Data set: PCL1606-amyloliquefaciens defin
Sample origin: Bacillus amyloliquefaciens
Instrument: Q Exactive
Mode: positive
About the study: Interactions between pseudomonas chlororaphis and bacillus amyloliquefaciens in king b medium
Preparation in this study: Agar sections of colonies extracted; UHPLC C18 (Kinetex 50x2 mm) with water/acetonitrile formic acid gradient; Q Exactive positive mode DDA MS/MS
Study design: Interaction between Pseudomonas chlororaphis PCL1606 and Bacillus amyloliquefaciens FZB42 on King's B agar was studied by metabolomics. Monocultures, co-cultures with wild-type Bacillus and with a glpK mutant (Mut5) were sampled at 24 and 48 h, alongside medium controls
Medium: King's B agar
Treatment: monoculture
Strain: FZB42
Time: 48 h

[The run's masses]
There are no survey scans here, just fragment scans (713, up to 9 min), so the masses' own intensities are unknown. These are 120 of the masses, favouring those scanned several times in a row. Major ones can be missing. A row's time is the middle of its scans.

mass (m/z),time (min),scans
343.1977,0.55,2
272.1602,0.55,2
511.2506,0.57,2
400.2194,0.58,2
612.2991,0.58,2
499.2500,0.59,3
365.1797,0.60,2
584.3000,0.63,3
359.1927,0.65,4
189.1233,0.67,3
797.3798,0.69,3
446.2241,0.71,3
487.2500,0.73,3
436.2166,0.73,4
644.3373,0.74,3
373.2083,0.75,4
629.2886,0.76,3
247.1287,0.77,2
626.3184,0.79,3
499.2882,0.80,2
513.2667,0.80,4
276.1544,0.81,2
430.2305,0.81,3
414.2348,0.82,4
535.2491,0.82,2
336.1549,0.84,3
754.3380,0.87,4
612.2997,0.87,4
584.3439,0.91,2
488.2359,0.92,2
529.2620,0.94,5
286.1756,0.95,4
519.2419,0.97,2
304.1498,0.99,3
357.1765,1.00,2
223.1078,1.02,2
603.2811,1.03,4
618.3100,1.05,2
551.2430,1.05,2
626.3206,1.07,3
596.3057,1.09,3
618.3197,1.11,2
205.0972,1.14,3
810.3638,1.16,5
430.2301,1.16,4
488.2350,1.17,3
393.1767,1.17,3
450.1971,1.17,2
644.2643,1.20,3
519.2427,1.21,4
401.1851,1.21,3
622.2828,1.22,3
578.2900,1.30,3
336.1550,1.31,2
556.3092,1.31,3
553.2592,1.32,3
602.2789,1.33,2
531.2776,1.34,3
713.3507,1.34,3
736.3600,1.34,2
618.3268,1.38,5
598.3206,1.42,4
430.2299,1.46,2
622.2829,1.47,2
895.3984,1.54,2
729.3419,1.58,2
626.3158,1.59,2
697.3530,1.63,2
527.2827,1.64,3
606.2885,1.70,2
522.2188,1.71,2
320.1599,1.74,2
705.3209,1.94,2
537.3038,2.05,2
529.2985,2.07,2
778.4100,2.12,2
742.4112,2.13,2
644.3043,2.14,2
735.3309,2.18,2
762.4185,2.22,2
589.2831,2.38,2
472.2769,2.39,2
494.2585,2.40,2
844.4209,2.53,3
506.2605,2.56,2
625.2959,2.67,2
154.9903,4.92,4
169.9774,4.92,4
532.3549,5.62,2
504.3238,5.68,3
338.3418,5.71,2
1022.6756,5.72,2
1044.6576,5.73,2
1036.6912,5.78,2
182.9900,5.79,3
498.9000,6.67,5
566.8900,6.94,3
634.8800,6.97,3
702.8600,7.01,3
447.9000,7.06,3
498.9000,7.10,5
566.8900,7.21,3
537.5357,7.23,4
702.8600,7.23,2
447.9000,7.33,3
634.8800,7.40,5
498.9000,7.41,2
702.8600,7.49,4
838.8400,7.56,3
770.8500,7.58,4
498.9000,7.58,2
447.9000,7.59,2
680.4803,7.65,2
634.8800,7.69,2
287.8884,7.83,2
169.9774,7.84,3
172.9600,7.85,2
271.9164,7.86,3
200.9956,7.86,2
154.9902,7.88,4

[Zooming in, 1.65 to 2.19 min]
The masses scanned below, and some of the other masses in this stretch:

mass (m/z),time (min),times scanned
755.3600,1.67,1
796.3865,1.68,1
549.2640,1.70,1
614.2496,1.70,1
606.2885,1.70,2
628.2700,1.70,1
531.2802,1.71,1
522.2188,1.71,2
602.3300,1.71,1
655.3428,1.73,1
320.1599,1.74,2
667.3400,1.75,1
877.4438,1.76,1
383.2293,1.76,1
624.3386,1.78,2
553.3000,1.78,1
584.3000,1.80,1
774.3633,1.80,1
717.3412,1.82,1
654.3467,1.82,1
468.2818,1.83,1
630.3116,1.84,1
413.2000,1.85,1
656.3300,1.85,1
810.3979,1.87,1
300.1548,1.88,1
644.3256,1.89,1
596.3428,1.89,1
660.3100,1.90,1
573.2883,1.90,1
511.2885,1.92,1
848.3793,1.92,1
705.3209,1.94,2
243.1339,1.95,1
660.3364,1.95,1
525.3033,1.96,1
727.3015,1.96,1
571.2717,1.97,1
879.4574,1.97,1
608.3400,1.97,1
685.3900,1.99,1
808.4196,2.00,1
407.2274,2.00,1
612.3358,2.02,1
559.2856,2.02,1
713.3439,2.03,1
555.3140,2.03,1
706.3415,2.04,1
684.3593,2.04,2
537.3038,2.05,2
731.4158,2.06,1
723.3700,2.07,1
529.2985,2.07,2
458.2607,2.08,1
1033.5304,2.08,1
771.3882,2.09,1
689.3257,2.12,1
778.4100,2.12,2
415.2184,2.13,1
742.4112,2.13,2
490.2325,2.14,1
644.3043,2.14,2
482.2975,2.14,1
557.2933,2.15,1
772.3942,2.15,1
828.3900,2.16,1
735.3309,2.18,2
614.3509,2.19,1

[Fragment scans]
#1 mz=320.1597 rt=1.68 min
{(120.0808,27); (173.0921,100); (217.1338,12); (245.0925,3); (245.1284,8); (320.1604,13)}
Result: Likely Phe-Pro-Gly, NC(Cc1ccccc1)C(=O)N1CCCC1C(=O)NCC(=O)O or a close isomer (C16H21N3O4, [M+H]+). Estimated probability 0.81.
Peak formulas, by exact mass: 120.0808: C8H10N+; 173.0921: C7H13N2O3+ (C9H9NO lost); 217.1338: C13H17N2O+ (C3H5NO3 lost); 245.1284: C14H17N2O2+ (C2H5NO2 lost); 320.1604: precursor

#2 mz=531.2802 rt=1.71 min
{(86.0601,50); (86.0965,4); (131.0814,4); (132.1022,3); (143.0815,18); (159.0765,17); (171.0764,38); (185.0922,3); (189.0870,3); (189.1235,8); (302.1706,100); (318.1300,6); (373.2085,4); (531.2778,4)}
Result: By mass alone: 171.0764 C7H11N2O3+, 159.0765 C6H11N2O3+, 143.0815 C6H11N2O2+, 86.0601 C4H8NO+.

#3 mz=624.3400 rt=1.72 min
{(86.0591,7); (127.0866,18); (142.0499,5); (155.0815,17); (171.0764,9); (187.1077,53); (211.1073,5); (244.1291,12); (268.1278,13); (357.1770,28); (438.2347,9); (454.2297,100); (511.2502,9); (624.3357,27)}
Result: By mass alone: 171.0764 C7H11N2O3+, 155.0815 C7H11N2O2+, 142.0499 C6H8NO3+, 127.0866 C6H11N2O+.

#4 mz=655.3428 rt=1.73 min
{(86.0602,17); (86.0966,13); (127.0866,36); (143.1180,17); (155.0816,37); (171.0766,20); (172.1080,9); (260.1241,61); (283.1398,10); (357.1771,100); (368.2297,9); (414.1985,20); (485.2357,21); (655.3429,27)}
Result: Best ion formula, uncertain: C28H47N8O10+. Estimated probability 0.58.
Peak formulas, by exact mass: 86.0602: C4H8NO+; 86.0966: C5H12N+; 127.0866: C6H11N2O+; 143.1180: C7H15N2O+; 155.0816: C7H11N2O2+; 171.0766: C7H11N2O3+; 172.1080: C7H14N3O2+; 260.1241: C10H18N3O5+; 414.1985: C17H28N5O7+; 485.2357: C20H33N6O8+ (C8H14N2O2 lost); 655.3429: precursor

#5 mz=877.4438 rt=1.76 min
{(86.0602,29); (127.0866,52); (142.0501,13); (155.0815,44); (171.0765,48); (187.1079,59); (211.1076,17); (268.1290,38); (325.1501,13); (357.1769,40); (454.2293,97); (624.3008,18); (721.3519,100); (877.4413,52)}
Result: Best ion formula, uncertain: C39H61N10O13+. Estimated probability 0.54.
Peak formulas, by exact mass: 86.0602: C4H8NO+; 127.0866: C6H11N2O+; 142.0501: C6H8NO3+; 155.0815: C7H11N2O2+; 171.0765: C7H11N2O3+; 187.1079: C8H15N2O3+; 211.1076: C10H15N2O3+; 268.1290: C12H18N3O4+; 877.4413: precursor

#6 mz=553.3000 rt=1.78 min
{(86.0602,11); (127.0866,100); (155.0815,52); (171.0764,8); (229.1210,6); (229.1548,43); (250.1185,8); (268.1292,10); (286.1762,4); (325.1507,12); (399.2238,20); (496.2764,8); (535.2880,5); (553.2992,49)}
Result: C25H41N6O8+; most likely C25H40N6O8 as [M+H]+. No structure assigned. Estimated probability 0.80.
Peak formulas, by exact mass: 86.0602: C4H8NO+; 127.0866: C6H11N2O+; 155.0815: C7H11N2O2+; 171.0764: C7H11N2O3+; 229.1548: C11H21N2O3+; 250.1185: C12H16N3O3+; 268.1292: C12H18N3O4+; 325.1507: C14H21N4O5+; 399.2238: C18H31N4O6+ (C7H10N2O2 lost); 496.2764: C23H38N5O7+ (C2H3NO lost); 535.2880: C25H39N6O7+ (H2O lost); 553.2992: precursor

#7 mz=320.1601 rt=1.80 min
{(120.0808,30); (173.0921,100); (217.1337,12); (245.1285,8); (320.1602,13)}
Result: Likely Phe-Pro-Gly, NC(Cc1ccccc1)C(=O)N1CCCC1C(=O)NCC(=O)O or a close isomer (C16H21N3O4, [M+H]+). Estimated probability 0.81.
Peak formulas, by exact mass: 120.0808: C8H10N+; 173.0921: C7H13N2O3+ (C9H9NO lost); 217.1337: C13H17N2O+ (C3H5NO3 lost); 245.1285: C14H17N2O2+ (C2H5NO2 lost); 320.1602: precursor

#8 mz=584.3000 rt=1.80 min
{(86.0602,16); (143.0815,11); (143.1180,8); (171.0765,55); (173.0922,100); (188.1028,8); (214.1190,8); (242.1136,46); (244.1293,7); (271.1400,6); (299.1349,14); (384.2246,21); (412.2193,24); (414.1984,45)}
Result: By mass alone: 173.0922 C7H13N2O3+, 171.0765 C7H11N2O3+, 143.1180 C7H15N2O+, 143.0815 C6H11N2O2+, 86.0602 C4H8NO+.

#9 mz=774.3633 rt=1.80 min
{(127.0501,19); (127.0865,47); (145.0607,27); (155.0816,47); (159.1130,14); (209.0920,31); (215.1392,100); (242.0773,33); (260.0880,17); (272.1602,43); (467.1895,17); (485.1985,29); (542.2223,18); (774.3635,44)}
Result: By mass alone: 159.1130 C7H15N2O2+, 155.0816 C7H11N2O2+, 145.0607 C5H9N2O3+, 127.0865 C6H11N2O+, 127.0501 C5H7N2O2+.

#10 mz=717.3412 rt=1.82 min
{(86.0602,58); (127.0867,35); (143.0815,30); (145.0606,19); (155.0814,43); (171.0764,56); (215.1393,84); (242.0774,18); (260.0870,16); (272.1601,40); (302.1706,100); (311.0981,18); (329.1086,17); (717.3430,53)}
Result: By mass alone: 171.0764 C7H11N2O3+, 155.0814 C7H11N2O2+, 145.0606 C5H9N2O3+, 143.0815 C6H11N2O2+, 127.0867 C6H11N2O+, 86.0602 C4H8NO+. Ranked ion formulas (unconfirmed): C28H53N4O17+, score 0.13.

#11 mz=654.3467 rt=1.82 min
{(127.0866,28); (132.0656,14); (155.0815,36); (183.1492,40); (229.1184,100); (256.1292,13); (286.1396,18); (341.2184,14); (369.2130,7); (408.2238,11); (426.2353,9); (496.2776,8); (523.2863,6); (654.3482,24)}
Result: C29H48N7O10+; most likely C29H47N7O10 as [M+H]+. No structure assigned. Estimated probability 0.82.
Peak formulas, by exact mass: 127.0866: C6H11N2O+; 132.0656: C5H10NO3+; 155.0815: C7H11N2O2+; 183.1492: C10H19N2O+; 229.1184: C10H17N2O4+; 256.1292: C11H18N3O4+; 286.1396: C12H20N3O5+; 496.2776: C23H38N5O7+ (C6H10N2O3 lost); 523.2863: C24H39N6O7+ (C5H9NO3 lost); 654.3482: precursor

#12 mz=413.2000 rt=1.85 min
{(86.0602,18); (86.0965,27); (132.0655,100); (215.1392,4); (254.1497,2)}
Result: By mass alone: 132.0655 C5H10NO3+, 86.0965 C5H12N+, 86.0602 C4H8NO+. Often a marker: 86.0965 (leucine or isoleucine immonium); isomers are possible.

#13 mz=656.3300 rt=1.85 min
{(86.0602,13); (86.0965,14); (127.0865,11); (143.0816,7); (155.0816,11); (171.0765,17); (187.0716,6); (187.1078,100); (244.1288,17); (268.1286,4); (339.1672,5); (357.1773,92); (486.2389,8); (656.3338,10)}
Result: By mass alone: 171.0765 C7H11N2O3+, 155.0816 C7H11N2O2+, 143.0816 C6H11N2O2+, 127.0865 C6H11N2O+, 86.0965 C5H12N+, 86.0602 C4H8NO+.

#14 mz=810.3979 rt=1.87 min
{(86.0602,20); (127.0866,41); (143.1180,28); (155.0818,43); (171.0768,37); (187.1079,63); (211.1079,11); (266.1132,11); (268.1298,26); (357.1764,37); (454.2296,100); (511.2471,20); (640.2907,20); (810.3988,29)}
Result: Best ion formula, uncertain: C35H56N9O13+. Estimated probability 0.56.
Peak formulas, by exact mass: 86.0602: C4H8NO+; 127.0866: C6H11N2O+; 143.1180: C7H15N2O+; 155.0818: C7H11N2O2+; 171.0768: C7H11N2O3+; 187.1079: C8H15N2O3+; 211.1079: C10H15N2O3+; 266.1132: C12H16N3O4+; 640.2907: C22H42N9O13+ (C13H14 lost); 810.3988: precursor

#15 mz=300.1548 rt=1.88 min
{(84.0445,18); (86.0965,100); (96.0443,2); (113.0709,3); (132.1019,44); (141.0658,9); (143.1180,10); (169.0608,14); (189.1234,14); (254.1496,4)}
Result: C13H22N3O5+; most likely C13H21N3O5 as [M+H]+. No structure assigned. Estimated probability 0.88.
Peak formulas, by exact mass: 84.0445: C4H6NO+; 86.0965: C5H12N+; 132.1019: C6H14NO2+ (C7H8N2O3 lost); 141.0658: C6H9N2O2+ (C7H13NO3 lost); 143.1180: C7H15N2O+ (C6H7NO4 lost); 169.0608: C7H9N2O3+ (C6H13NO2 lost); 189.1234: C8H17N2O3+ (C5H5NO2 lost)
Candidates for C13H21N3O5 [M+H]+, with the chance of each: CC(C)CC(NC(=O)CNC(=O)C1CCC(=O)N1)C(=O)O (in silico) (0.15); something else (0.85)

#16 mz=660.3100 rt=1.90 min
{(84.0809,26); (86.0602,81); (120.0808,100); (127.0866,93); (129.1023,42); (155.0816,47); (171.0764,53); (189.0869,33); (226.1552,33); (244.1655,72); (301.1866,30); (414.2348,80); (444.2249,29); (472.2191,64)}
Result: By mass alone: 171.0764 C7H11N2O3+, 155.0816 C7H11N2O2+, 129.1023 C6H13N2O+, 127.0866 C6H11N2O+, 120.0808 C8H10N+, 86.0602 C4H8NO+, 84.0809 C5H10N+. Often a marker: 120.0808 (phenylalanine immonium), 84.0809 (lysine or pipecolate immonium); isomers are possible.

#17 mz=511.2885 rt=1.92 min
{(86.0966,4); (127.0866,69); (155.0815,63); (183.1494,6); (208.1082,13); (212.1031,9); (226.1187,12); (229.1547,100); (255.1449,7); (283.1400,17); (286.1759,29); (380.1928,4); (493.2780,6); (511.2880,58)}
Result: C23H39N6O7+; most likely C23H38N6O7 as [M+H]+. No structure assigned. Estimated probability 0.77.
Peak formulas, by exact mass: 127.0866: C6H11N2O+; 155.0815: C7H11N2O2+; 183.1494: C10H19N2O+; 208.1082: C10H14N3O2+; 212.1031: C9H14N3O3+; 226.1187: C10H16N3O3+; 229.1547: C11H21N2O3+; 283.1400: C12H19N4O4+; 286.1759: C13H24N3O4+; 380.1928: C17H26N5O5+ (C6H13NO2 lost); 493.2780: C23H37N6O6+ (H2O lost); 511.2880: precursor

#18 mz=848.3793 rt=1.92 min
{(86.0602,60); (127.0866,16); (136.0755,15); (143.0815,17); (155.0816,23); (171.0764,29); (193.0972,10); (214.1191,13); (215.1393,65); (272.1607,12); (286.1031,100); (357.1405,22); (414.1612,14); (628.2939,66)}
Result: By mass alone: 171.0764 C7H11N2O3+, 155.0816 C7H11N2O2+, 143.0815 C6H11N2O2+, 136.0755 C8H10NO+, 127.0866 C6H11N2O+, 86.0602 C4H8NO+.

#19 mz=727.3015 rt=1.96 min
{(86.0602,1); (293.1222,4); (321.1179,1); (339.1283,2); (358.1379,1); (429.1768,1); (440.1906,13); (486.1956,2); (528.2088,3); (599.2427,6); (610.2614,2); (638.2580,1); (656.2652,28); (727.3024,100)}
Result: C31H44N8NaO11+; most likely C31H44N8O11 as [M+Na]+. No structure assigned. Estimated probability 0.71.

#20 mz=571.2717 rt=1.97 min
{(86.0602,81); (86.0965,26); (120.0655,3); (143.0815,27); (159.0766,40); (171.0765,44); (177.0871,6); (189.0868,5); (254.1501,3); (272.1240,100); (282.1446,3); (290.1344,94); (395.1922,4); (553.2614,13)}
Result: C24H39N6O10+; most likely C24H38N6O10 as [M+H]+. No structure assigned. Estimated probability 0.82.
Peak formulas, by exact mass: 86.0602: C4H8NO+; 86.0965: C5H12N+; 143.0815: C6H11N2O2+; 159.0766: C6H11N2O3+; 171.0765: C7H11N2O3+; 177.0871: C6H13N2O4+; 189.0868: C7H13N2O4+; 272.1240: C11H18N3O5+; 290.1344: C11H20N3O6+; 553.2614: C24H37N6O9+ (H2O lost)
Candidates for C24H38N6O10 [M+H]+, with the chance of each: CC(C)CC(NC(=O)CNC(=O)C1CCC(=O)N1)C(=O)N1CC(O)CC1C(=O)NCC(=O)NC(C(=O)O)C(C)O (in silico) (0.15); something else (0.85)

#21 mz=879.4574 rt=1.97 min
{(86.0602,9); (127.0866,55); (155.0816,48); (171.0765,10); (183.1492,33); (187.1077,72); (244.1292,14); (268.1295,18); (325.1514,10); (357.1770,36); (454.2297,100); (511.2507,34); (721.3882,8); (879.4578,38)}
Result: Best ion formula, uncertain: C39H63N10O13+. Estimated probability 0.68.
Peak formulas, by exact mass: 86.0602: C4H8NO+; 127.0866: C6H11N2O+; 155.0816: C7H11N2O2+; 171.0765: C7H11N2O3+; 183.1492: C10H19N2O+; 187.1077: C8H15N2O3+; 244.1292: C10H18N3O4+; 268.1295: C12H18N3O4+; 879.4578: precursor

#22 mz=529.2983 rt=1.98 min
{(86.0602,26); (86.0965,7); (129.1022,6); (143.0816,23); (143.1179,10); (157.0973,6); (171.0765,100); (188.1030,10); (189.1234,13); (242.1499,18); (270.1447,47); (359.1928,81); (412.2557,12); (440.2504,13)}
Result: C23H41N6O8+; most likely C23H40N6O8 as [M+H]+. No structure assigned. Estimated probability 0.88.
Peak formulas, by exact mass: 86.0602: C4H8NO+; 86.0965: C5H12N+; 129.1022: C6H13N2O+; 143.0816: C6H11N2O2+; 143.1179: C7H15N2O+; 157.0973: C7H13N2O2+; 171.0765: C7H11N2O3+; 188.1030: C7H14N3O3+; 189.1234: C8H17N2O3+; 242.1499: C11H20N3O3+; 270.1447: C12H20N3O4+; 359.1928: C15H27N4O6+ (C8H14N2O2 lost); 412.2557: C19H34N5O5+ (C4H7NO3 lost); 440.2504: C20H34N5O6+ (C3H7NO2 lost)

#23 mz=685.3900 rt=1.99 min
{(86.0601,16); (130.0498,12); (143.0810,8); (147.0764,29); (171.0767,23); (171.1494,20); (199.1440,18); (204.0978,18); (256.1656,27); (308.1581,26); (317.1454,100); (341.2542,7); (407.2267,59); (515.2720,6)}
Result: Best ion formula, uncertain: C30H53N8O10+. Estimated probability 0.74.
Peak formulas, by exact mass: 86.0601: C4H8NO+; 130.0498: C5H8NO3+; 143.0810: C6H11N2O2+; 147.0764: C5H11N2O3+; 171.0767: C7H11N2O3+; 171.1494: C9H19N2O+; 199.1440: C10H19N2O2+; 204.0978: C7H14N3O4+; 256.1656: C12H22N3O3+; 341.2542: C17H33N4O3+; 515.2720: C23H39N4O9+ (C7H14N4O lost)

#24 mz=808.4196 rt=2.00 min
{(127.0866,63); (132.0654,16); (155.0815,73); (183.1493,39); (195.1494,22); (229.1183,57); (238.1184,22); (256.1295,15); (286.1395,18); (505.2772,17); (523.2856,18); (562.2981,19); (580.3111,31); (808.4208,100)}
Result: C36H58N9O12+; most likely C36H57N9O12 as [M+H]+. No structure assigned. Estimated probability 0.81.
Peak formulas, by exact mass: 127.0866: C6H11N2O+; 132.0654: C5H10NO3+; 155.0815: C7H11N2O2+; 183.1493: C10H19N2O+; 195.1494: C11H19N2O+; 229.1183: C10H17N2O4+; 238.1184: C11H16N3O3+; 256.1295: C11H18N3O4+; 286.1395: C12H20N3O5+; 808.4208: precursor

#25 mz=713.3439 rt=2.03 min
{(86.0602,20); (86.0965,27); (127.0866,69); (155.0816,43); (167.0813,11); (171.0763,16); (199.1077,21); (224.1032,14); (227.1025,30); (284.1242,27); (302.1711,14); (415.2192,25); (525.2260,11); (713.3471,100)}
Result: C30H49N8O12+; most likely C30H48N8O12 as [M+H]+. No structure assigned. Estimated probability 0.76.
Peak formulas, by exact mass: 86.0602: C4H8NO+; 86.0965: C5H12N+; 127.0866: C6H11N2O+; 155.0816: C7H11N2O2+; 167.0813: C8H11N2O2+; 171.0763: C7H11N2O3+; 199.1077: C9H15N2O3+; 224.1032: C10H14N3O3+; 227.1025: C10H15N2O4+; 284.1242: C12H18N3O5+; 302.1711: C13H24N3O5+; 525.2260: C17H33N8O11+ (C13H16O lost); 713.3471: precursor

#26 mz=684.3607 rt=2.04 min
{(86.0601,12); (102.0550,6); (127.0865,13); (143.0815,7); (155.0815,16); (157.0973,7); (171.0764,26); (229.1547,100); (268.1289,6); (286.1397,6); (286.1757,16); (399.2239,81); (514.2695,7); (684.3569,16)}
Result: By mass alone: 171.0764 C7H11N2O3+, 157.0973 C7H13N2O2+, 155.0815 C7H11N2O2+, 143.0815 C6H11N2O2+, 127.0865 C6H11N2O+, 102.0550 C4H8NO2+, 86.0601 C4H8NO+.

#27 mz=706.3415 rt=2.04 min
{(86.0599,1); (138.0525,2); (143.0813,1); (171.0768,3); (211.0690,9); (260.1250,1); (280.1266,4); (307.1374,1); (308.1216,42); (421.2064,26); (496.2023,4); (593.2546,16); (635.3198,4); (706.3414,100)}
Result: Best ion formula, uncertain: C32H48N7O11+. This ion alone may not settle the call. Estimated probability 0.57.
Peak formulas, by exact mass: 171.0768: C7H11N2O3+; 421.2064: C19H33O10+; 496.2023: C21H30N5O9+; 593.2546: C26H37N6O10+ (C6H11NO lost); 706.3414: precursor

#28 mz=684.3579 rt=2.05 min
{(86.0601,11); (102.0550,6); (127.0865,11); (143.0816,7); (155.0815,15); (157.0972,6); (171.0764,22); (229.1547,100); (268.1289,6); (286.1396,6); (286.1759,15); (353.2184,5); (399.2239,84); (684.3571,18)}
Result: By mass alone: 171.0764 C7H11N2O3+, 157.0972 C7H13N2O2+, 155.0815 C7H11N2O2+, 143.0816 C6H11N2O2+, 127.0865 C6H11N2O+, 102.0550 C4H8NO2+, 86.0601 C4H8NO+.

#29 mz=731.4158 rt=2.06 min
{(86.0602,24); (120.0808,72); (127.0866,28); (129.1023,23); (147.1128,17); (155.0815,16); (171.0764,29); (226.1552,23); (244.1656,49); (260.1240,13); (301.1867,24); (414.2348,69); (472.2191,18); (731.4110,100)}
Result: By mass alone: 171.0764 C7H11N2O3+, 155.0815 C7H11N2O2+, 147.1128 C6H15N2O2+, 129.1023 C6H13N2O+, 127.0866 C6H11N2O+, 120.0808 C8H10N+, 86.0602 C4H8NO+. Often a marker: 120.0808 (phenylalanine immonium); isomers are possible.

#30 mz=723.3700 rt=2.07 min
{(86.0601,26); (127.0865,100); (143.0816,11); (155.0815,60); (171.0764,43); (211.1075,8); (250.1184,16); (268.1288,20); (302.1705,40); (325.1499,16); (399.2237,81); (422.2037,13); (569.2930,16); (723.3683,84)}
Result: C32H51N8O11+; most likely C32H50N8O11 as [M+H]+. No structure assigned. This scan alone may not settle the call. Estimated probability 0.72.
Peak formulas, by exact mass: 86.0601: C4H8NO+; 127.0865: C6H11N2O+; 143.0816: C6H11N2O2+; 155.0815: C7H11N2O2+; 171.0764: C7H11N2O3+; 211.1075: C10H15N2O3+; 250.1184: C12H16N3O3+; 268.1288: C12H18N3O4+; 302.1705: C13H24N3O5+; 569.2930: C25H41N6O9+ (C7H10N2O2 lost); 723.3683: precursor
Candidates for C32H50N8O11 [M+H]+, with the chance of each: CC(C)CC(NC(=O)CNC(=O)C1CC(O)CN1C(=O)C1CCCN1C(=O)CNC(=O)C1CC(O)CN1C(=O)C1CCCN1C(=O)CN)C(=O)O (in silico) (0.10); something else (0.90)

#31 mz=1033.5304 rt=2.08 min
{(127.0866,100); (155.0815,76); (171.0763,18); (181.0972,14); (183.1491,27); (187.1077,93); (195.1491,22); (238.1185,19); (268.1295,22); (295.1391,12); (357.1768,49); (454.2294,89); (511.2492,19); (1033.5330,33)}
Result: By mass alone: 171.0763 C7H11N2O3+, 155.0815 C7H11N2O2+, 127.0866 C6H11N2O+.

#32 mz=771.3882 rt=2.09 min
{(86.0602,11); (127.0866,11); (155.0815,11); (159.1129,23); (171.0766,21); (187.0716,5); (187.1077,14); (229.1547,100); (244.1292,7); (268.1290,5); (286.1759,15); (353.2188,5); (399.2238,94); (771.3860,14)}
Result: Best ion formula, uncertain: C33H55N8O13+. Estimated probability 0.54.
Peak formulas, by exact mass: 86.0602: C4H8NO+; 127.0866: C6H11N2O+; 155.0815: C7H11N2O2+; 159.1129: C7H15N2O2+; 171.0766: C7H11N2O3+; 187.0716: C7H11N2O4+; 187.1077: C8H15N2O3+; 229.1547: C11H21N2O3+; 244.1292: C10H18N3O4+; 268.1290: C12H18N3O4+; 286.1759: C13H24N3O4+; 771.3860: precursor

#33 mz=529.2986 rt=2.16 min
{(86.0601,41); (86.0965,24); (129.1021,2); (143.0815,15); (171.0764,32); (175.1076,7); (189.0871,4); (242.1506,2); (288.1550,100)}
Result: Best ion formula, uncertain: C23H41N6O8+. Estimated probability 0.73.
Peak formulas, by exact mass: 86.0601: C4H8NO+; 86.0965: C5H12N+; 143.0815: C6H11N2O2+; 171.0764: C7H11N2O3+; 175.1076: C7H15N2O3+; 288.1550: C12H22N3O5+

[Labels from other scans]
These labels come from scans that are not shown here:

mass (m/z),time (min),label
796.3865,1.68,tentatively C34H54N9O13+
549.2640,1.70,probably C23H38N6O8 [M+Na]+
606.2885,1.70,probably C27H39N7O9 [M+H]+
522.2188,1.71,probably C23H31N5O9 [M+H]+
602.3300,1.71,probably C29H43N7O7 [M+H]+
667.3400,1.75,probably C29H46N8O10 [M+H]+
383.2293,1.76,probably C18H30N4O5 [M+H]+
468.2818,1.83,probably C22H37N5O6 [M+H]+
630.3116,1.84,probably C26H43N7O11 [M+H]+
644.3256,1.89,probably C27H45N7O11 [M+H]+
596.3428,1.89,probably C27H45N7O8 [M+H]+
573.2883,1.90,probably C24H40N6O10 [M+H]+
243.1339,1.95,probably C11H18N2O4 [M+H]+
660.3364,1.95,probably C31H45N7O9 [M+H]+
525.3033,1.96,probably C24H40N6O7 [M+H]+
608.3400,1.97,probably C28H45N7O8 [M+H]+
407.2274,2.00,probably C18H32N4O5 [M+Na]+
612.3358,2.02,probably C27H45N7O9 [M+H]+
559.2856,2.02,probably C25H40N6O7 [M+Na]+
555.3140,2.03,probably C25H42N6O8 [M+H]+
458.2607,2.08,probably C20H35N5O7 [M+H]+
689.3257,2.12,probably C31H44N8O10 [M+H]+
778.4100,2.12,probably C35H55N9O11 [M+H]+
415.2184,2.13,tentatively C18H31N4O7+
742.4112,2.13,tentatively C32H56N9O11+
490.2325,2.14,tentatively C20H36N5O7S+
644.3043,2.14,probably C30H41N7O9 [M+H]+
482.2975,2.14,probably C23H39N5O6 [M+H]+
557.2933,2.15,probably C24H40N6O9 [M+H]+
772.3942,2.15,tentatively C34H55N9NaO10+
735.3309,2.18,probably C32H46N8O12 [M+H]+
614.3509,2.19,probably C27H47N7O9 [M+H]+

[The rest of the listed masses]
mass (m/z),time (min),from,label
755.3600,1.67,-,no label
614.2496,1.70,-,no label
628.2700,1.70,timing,probably [M+Na]+ of the molecule that gives 606.2885 (C27H39N7O9)
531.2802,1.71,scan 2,no label
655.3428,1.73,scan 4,tentatively C28H47N8O10+
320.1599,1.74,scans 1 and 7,"likely Phe-Pro-Gly or an isomer, C16H21N3O4 [M+H]+"
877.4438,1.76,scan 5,tentatively C39H61N10O13+
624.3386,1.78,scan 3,no label
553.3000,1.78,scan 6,probably C25H40N6O8 [M+H]+
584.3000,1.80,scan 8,no label
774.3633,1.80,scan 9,no label
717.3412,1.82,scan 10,no label
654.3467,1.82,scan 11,probably C29H47N7O10 [M+H]+
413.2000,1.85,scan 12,no label
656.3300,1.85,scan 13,no label
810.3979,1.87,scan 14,tentatively C35H56N9O13+
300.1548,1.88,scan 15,probably C13H21N3O5 [M+H]+
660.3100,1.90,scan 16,no label
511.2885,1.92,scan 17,probably C23H38N6O7 [M+H]+
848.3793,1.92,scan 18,no label
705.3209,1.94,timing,probably [M+H]+ of the molecule that gives 727.3015 (C31H44N8O11)
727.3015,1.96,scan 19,probably C31H44N8O11 [M+Na]+
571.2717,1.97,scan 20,probably C24H38N6O10 [M+H]+
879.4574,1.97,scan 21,tentatively C39H63N10O13+
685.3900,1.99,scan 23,tentatively C30H53N8O10+
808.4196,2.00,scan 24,probably C36H57N9O12 [M+H]+
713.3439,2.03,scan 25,probably C30H48N8O12 [M+H]+
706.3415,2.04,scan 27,tentatively C32H48N7O11+
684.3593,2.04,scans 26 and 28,no label
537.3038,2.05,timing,probably [M+H]+ of the molecule that gives 559.2856 (C25H40N6O7)
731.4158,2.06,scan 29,no label
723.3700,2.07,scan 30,probably C32H50N8O11 [M+H]+
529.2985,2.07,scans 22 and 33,probably C23H40N6O8 [M+H]+
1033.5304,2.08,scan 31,no label
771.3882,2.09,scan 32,tentatively C33H55N8O13+
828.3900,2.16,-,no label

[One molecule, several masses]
- At 1.70 min, 2 masses probably come from one molecule, C27H39N7O9: 606.2885 [M+H]+ and 628.2700 [M+Na]+.
- At 1.96 min, 2 masses probably come from one molecule, C31H44N8O11: 727.3015 [M+Na]+ and 705.3209 [M+H]+.
- At 2.02 min, 2 masses probably come from one molecule, C25H40N6O7: 559.2856 [M+Na]+ and 537.3038 [M+H]+.